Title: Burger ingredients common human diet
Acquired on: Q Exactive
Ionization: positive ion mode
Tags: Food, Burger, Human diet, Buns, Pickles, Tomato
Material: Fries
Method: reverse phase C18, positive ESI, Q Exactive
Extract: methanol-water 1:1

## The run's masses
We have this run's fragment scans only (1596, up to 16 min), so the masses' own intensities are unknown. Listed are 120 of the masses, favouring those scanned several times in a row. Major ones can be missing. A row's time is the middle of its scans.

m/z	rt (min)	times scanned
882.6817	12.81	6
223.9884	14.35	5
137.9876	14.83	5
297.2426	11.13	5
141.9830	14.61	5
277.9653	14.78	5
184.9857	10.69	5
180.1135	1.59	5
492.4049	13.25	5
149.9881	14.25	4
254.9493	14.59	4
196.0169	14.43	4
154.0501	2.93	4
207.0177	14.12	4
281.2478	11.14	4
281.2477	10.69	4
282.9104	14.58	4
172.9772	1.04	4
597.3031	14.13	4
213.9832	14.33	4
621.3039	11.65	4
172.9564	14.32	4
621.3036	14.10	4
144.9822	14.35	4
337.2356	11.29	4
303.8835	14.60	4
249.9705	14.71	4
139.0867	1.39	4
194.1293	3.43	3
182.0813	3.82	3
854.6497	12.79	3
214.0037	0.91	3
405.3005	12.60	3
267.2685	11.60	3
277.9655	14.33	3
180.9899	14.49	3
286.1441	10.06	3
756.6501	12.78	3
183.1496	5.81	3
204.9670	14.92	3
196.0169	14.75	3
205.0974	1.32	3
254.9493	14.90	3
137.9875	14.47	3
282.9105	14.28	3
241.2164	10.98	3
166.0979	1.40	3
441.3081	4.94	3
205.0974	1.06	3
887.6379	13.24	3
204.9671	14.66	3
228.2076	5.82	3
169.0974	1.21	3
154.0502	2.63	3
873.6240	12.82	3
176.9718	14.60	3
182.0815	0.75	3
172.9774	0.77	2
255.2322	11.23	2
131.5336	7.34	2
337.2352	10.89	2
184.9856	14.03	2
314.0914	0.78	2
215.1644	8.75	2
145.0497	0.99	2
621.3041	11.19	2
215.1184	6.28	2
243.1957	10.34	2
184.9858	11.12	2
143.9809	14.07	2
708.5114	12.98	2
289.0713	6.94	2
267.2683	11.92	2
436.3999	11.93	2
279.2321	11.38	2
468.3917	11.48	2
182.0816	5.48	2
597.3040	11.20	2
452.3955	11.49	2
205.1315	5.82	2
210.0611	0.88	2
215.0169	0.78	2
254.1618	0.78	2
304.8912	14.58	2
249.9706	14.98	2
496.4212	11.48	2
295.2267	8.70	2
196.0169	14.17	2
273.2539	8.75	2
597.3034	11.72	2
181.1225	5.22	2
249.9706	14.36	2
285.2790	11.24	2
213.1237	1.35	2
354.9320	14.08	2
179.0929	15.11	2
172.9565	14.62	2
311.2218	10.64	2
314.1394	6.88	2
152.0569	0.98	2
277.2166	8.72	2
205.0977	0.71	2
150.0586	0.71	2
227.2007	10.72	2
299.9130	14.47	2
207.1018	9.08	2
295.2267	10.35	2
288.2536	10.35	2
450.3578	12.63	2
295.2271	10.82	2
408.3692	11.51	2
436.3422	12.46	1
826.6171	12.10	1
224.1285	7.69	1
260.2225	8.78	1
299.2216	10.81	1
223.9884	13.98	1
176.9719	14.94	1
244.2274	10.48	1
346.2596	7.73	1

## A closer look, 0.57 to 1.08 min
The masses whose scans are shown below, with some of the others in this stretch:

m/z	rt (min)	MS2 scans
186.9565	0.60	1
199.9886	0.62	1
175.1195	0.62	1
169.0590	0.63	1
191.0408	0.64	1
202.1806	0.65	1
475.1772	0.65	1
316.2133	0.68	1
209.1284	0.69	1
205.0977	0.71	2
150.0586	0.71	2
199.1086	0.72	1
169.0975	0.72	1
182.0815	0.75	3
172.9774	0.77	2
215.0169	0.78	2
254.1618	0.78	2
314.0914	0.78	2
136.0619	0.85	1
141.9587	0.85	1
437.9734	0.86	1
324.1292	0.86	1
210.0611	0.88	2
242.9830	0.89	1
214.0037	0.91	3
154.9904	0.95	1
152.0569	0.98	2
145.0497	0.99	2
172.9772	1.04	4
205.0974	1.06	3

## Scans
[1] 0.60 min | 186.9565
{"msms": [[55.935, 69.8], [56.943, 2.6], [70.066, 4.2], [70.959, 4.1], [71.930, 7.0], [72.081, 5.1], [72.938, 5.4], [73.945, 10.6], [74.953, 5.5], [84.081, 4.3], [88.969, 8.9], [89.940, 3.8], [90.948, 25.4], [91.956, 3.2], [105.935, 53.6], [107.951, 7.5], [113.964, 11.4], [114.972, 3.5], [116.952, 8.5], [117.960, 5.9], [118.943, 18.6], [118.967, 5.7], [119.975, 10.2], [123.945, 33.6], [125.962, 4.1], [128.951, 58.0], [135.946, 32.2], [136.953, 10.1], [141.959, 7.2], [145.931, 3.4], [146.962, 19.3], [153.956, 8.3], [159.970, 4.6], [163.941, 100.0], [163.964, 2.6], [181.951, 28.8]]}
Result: Likely inorganic or metal-containing ion. Confidence 0.80.

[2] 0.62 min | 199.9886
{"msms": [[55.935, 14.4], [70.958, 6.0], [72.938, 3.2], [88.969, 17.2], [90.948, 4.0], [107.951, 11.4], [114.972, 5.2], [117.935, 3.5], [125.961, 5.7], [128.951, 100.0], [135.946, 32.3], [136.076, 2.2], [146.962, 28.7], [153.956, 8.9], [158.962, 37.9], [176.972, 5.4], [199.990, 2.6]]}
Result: Likely inorganic or metal-containing ion. Confidence 0.80.

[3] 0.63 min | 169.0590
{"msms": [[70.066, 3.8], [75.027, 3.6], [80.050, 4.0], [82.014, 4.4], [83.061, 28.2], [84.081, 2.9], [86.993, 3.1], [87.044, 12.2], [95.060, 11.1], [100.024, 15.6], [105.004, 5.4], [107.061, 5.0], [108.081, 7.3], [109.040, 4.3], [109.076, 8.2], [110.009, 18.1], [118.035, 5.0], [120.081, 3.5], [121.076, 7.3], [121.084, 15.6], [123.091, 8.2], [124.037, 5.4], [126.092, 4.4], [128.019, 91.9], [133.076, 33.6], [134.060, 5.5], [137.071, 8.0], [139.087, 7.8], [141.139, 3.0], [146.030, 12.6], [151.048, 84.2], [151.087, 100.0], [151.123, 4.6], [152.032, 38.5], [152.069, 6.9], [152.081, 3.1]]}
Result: Likely formula C5H10N2O3 ([M+Na]+, ion C5H10N2NaO3+). Confidence 0.97.
Peaks:
152.032 C5H7NNaO3+ (NH3 lost)
151.048 C5H8N2NaO2+ (H2O lost)
124.037 C4H7NNaO2+ (CH3NO lost)
109.040 C5H5N2O+
95.060 C5H7N2+
87.044 C4H7O2+ (CH3N2NaO lost)
83.061 C4H7N2+ (CH3NaO3 lost)
Candidates for C5H10N2O3 [M+Na]+, with the chance of each:
42% Glutamine, NC(=O)CCC(N)C(=O)O
4% Isoglutamine, NC(=O)C(N)CCC(=O)O
54% something else

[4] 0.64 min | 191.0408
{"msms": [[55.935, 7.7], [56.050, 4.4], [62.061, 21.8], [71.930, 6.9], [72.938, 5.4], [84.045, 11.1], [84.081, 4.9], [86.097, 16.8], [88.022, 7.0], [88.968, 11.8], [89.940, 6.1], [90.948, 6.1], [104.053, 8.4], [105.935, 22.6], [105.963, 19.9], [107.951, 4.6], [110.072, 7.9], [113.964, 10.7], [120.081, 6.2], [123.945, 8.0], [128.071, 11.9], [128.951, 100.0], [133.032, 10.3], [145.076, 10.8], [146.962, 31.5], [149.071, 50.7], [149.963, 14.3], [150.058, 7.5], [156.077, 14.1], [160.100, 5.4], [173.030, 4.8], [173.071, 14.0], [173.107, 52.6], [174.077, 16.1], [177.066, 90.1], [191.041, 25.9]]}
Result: Comes out with scan 3, and together they fit one molecule, C5H10N2O3, as [M+Na]+ there and [M+2Na-H]+ here. Without that clue: Not annotated.

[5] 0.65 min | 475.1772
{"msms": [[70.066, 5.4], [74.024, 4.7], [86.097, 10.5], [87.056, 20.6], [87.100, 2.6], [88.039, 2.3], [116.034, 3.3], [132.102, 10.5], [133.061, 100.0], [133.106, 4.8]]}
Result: Candidate ion formulas, none certain: C16H31N2O14+ 0.40; C29H23N4O3+ 0.22.

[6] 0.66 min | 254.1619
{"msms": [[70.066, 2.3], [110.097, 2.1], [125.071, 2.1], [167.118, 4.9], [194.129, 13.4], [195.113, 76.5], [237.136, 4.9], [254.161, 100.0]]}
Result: [M+H]+ of C11H19N5O2; a weak lead is Verpacamide A, NC(N)=NCCCC1NC(=O)C2CCCN2C1=O or something close to it. Confidence 0.60. Class: Carboxylic acids and derivatives.
Peaks:
254.161 C11H20N5O2+ (precursor)
195.113 C10H15N2O2+ (CH5N3 lost)
194.129 C10H16N3O+ (CH4N2O lost)
167.118 C9H15N2O+ (C2H5N3O lost)

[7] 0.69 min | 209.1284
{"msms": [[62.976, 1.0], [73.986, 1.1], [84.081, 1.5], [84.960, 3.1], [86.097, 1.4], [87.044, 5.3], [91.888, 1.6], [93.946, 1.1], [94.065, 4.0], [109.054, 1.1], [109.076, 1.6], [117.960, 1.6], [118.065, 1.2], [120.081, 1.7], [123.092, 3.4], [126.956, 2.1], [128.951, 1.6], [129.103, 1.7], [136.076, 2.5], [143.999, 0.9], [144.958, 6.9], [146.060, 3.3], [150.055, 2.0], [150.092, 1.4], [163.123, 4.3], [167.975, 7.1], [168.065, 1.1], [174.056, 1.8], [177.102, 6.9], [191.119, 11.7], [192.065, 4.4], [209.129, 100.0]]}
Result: Ion formula probably C11H17N2O2+. Confidence 0.82.
Peaks:
209.129 C11H17N2O2+ (precursor)
191.119 C11H15N2O+ (H2O lost)
177.102 C10H13N2O+ (CH4O lost)
163.123 C10H15N2+ (CH2O2 lost)
150.092 C9H12NO+ (C2H5NO lost)
150.055 C8H8NO2+ (C3H9N lost)
146.060 C9H8NO+
136.076 C8H10NO+ (C3H7NO lost)
129.103 C6H13N2O+ (C5H4O lost)
123.092 C7H11N2+ (C4H6O2 lost)
120.081 C8H10N+ (C3H7NO2 lost)
118.065 C8H8N+ (C3H9NO2 lost)
109.076 C6H9N2+
94.065 C6H8N+
87.044 C4H7O2+
86.097 C5H12N+
84.081 C5H10N+

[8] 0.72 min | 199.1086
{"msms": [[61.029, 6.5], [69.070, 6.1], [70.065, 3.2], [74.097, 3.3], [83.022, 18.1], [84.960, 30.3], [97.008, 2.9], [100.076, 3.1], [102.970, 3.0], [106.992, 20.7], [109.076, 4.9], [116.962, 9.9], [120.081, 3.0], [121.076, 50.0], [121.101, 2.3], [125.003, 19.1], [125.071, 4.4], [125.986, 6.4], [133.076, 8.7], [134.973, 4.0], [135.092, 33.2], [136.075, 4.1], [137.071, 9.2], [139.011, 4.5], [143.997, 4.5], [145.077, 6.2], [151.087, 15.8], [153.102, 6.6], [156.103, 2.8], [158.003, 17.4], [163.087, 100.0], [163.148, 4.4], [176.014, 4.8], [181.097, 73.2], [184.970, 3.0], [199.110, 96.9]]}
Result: Losses from the precursor: H2O to 181.097, 2 H2O to 163.087, CH2O2 + H2O to 135.092. Candidate ion formulas, none certain: C9H15N2O3+ 0.76. The first would be C9H14N2O3 as [M+H]+. Assuming C9H15N2O3+: fragments: 181.097 C9H13N2O2+, 163.087 C9H11N2O+, 153.102 C8H13N2O+, 151.087 C8H11N2O+, 145.077 C9H9N2+, 137.071 C7H9N2O+, 136.075 C8H10NO+, 135.092 C8H11N2+, 133.076 C8H9N2+, 125.071 C6H9N2O+, 121.076 C7H9N2+, 109.076 C6H9N2+, 69.070 C5H9+, 61.029 C2H5O2+.

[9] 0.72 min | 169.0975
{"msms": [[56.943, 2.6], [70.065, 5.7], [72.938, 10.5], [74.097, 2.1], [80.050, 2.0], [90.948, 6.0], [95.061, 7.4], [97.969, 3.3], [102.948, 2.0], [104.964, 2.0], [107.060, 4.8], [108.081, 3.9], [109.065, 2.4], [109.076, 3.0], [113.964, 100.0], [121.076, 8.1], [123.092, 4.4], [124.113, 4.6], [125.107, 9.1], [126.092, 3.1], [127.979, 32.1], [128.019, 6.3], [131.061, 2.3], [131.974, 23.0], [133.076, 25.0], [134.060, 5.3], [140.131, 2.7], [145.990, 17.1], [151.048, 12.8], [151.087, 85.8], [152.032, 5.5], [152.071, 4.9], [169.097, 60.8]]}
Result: Likely formula C8H12N2O2 ([M+H]+, ion C8H13N2O2+). Much of the strong signal is not assigned to this ion.

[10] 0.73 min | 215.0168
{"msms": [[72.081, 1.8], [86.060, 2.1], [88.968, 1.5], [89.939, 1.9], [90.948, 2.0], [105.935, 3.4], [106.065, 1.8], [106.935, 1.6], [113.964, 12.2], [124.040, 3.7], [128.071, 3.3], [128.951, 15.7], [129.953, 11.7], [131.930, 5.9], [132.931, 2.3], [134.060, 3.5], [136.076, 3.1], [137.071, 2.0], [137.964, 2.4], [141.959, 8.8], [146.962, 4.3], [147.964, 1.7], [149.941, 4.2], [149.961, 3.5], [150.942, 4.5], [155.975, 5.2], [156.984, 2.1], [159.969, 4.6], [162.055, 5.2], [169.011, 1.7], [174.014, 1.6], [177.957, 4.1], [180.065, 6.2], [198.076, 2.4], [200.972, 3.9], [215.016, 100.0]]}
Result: Likely inorganic or metal-containing ion. Confidence 0.80.

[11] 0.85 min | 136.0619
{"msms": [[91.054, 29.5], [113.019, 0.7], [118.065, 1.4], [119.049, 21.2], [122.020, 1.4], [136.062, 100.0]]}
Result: The ion is C5H6N5+.

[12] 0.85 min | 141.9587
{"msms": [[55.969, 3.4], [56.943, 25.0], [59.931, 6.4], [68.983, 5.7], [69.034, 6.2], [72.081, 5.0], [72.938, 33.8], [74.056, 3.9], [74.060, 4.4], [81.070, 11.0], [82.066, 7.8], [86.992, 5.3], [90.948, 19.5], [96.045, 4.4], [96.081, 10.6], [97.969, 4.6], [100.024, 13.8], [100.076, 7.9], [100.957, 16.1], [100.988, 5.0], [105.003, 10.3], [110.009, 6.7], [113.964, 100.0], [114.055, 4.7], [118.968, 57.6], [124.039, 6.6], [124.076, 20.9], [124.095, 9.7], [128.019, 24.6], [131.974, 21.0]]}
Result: Likely inorganic or metal-containing ion. Confidence 0.80.

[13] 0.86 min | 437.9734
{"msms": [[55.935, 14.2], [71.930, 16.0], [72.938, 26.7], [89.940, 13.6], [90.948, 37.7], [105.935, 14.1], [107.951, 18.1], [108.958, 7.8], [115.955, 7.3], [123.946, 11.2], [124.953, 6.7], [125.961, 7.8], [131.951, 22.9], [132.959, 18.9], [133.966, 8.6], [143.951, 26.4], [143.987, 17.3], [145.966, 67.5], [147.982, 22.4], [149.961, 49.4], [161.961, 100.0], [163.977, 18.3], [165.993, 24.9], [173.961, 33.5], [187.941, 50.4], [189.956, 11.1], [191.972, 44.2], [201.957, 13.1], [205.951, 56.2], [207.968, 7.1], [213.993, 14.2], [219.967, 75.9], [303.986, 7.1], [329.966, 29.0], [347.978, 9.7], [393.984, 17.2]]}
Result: Likely inorganic or metal-containing ion. Confidence 0.80.

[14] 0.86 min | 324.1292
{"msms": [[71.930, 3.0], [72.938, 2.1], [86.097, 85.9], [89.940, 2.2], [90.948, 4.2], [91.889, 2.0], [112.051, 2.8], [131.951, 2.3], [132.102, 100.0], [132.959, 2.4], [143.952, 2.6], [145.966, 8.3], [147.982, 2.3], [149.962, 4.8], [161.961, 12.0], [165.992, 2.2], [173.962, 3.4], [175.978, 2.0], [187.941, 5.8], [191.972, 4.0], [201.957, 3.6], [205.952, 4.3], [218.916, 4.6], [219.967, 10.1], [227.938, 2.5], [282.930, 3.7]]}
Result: Ion formula probably C12H22NO9+. Another ion of the same compound would help confirm this. Confidence 0.58.
Peaks:
132.102 C6H14NO2+
86.097 C5H12N+

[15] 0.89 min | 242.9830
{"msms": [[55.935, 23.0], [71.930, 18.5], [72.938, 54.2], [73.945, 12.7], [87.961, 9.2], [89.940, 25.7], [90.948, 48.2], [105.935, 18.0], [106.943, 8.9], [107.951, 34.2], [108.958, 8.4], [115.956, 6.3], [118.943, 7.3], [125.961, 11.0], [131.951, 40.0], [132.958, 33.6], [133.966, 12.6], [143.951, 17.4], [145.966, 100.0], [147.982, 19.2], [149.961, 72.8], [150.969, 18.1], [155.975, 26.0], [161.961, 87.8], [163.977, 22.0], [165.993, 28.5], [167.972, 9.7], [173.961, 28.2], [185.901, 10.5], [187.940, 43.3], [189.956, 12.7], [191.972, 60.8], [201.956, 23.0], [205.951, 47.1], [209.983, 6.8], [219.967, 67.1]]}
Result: Likely inorganic or metal-containing ion. Confidence 0.80.

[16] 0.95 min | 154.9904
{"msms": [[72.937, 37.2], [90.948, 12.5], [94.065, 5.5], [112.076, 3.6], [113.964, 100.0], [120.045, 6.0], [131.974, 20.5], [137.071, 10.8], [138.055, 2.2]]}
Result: Likely inorganic or metal-containing ion. Confidence 0.80.

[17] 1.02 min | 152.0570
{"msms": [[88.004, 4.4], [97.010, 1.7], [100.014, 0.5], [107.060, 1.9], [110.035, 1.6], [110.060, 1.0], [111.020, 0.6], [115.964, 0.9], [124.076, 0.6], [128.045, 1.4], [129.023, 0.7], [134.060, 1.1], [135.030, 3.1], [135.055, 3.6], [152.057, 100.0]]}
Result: The ion is C5H6N5O+.

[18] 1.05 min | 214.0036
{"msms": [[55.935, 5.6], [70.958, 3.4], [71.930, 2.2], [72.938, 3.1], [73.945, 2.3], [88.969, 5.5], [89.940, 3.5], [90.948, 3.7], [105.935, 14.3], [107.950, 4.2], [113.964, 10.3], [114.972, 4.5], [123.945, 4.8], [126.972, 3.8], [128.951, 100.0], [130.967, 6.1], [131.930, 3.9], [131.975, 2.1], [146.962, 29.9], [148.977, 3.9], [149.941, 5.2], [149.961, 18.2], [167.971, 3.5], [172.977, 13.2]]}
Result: Likely inorganic or metal-containing ion. Confidence 0.80.

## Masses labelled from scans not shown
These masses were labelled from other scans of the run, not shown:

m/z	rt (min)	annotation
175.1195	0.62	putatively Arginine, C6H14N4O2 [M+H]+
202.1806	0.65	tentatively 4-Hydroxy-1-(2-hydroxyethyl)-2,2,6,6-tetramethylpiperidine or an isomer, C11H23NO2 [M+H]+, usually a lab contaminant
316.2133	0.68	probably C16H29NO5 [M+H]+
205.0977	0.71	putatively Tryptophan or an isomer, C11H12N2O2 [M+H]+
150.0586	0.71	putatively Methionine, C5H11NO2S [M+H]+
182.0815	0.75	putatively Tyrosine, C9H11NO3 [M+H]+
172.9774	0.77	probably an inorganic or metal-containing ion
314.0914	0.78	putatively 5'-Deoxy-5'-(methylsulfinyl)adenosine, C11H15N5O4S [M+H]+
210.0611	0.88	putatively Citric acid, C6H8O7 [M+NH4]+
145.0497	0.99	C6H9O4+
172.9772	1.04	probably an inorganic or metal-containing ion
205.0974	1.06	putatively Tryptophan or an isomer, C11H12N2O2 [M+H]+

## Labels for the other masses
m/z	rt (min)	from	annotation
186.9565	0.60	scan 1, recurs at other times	probably an inorganic or metal-containing ion (perhaps background, or a peak's tail)
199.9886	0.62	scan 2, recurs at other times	probably an inorganic or metal-containing ion (perhaps background, or a peak's tail)
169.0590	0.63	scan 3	probably C5H10N2O3 [M+Na]+
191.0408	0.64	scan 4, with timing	probably [M+2Na-H]+ of the molecule that gives 169.0590 (C5H10N2O3)
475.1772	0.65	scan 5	unassigned
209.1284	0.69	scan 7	tentatively C11H17N2O2+
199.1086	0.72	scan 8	unassigned
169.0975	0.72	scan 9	probably C8H12N2O2 [M+H]+ (the spectrum may be mixed)
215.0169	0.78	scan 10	probably an inorganic or metal-containing ion
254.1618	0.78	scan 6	tentatively Verpacamide A or an isomer, C11H19N5O2 [M+H]+
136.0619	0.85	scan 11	probably C5H6N5+
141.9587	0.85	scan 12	probably an inorganic or metal-containing ion
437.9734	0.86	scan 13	probably an inorganic or metal-containing ion
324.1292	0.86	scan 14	tentatively C12H22NO9+
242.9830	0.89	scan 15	probably an inorganic or metal-containing ion
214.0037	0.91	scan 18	probably an inorganic or metal-containing ion
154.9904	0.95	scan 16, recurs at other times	probably an inorganic or metal-containing ion (perhaps background, or a peak's tail)
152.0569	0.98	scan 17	probably C5H6N5O+

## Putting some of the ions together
- At 0.63 min, 2 masses probably come from one molecule, C5H10N2O3: 169.0590 [M+Na]+ and 191.0408 [M+2Na-H]+.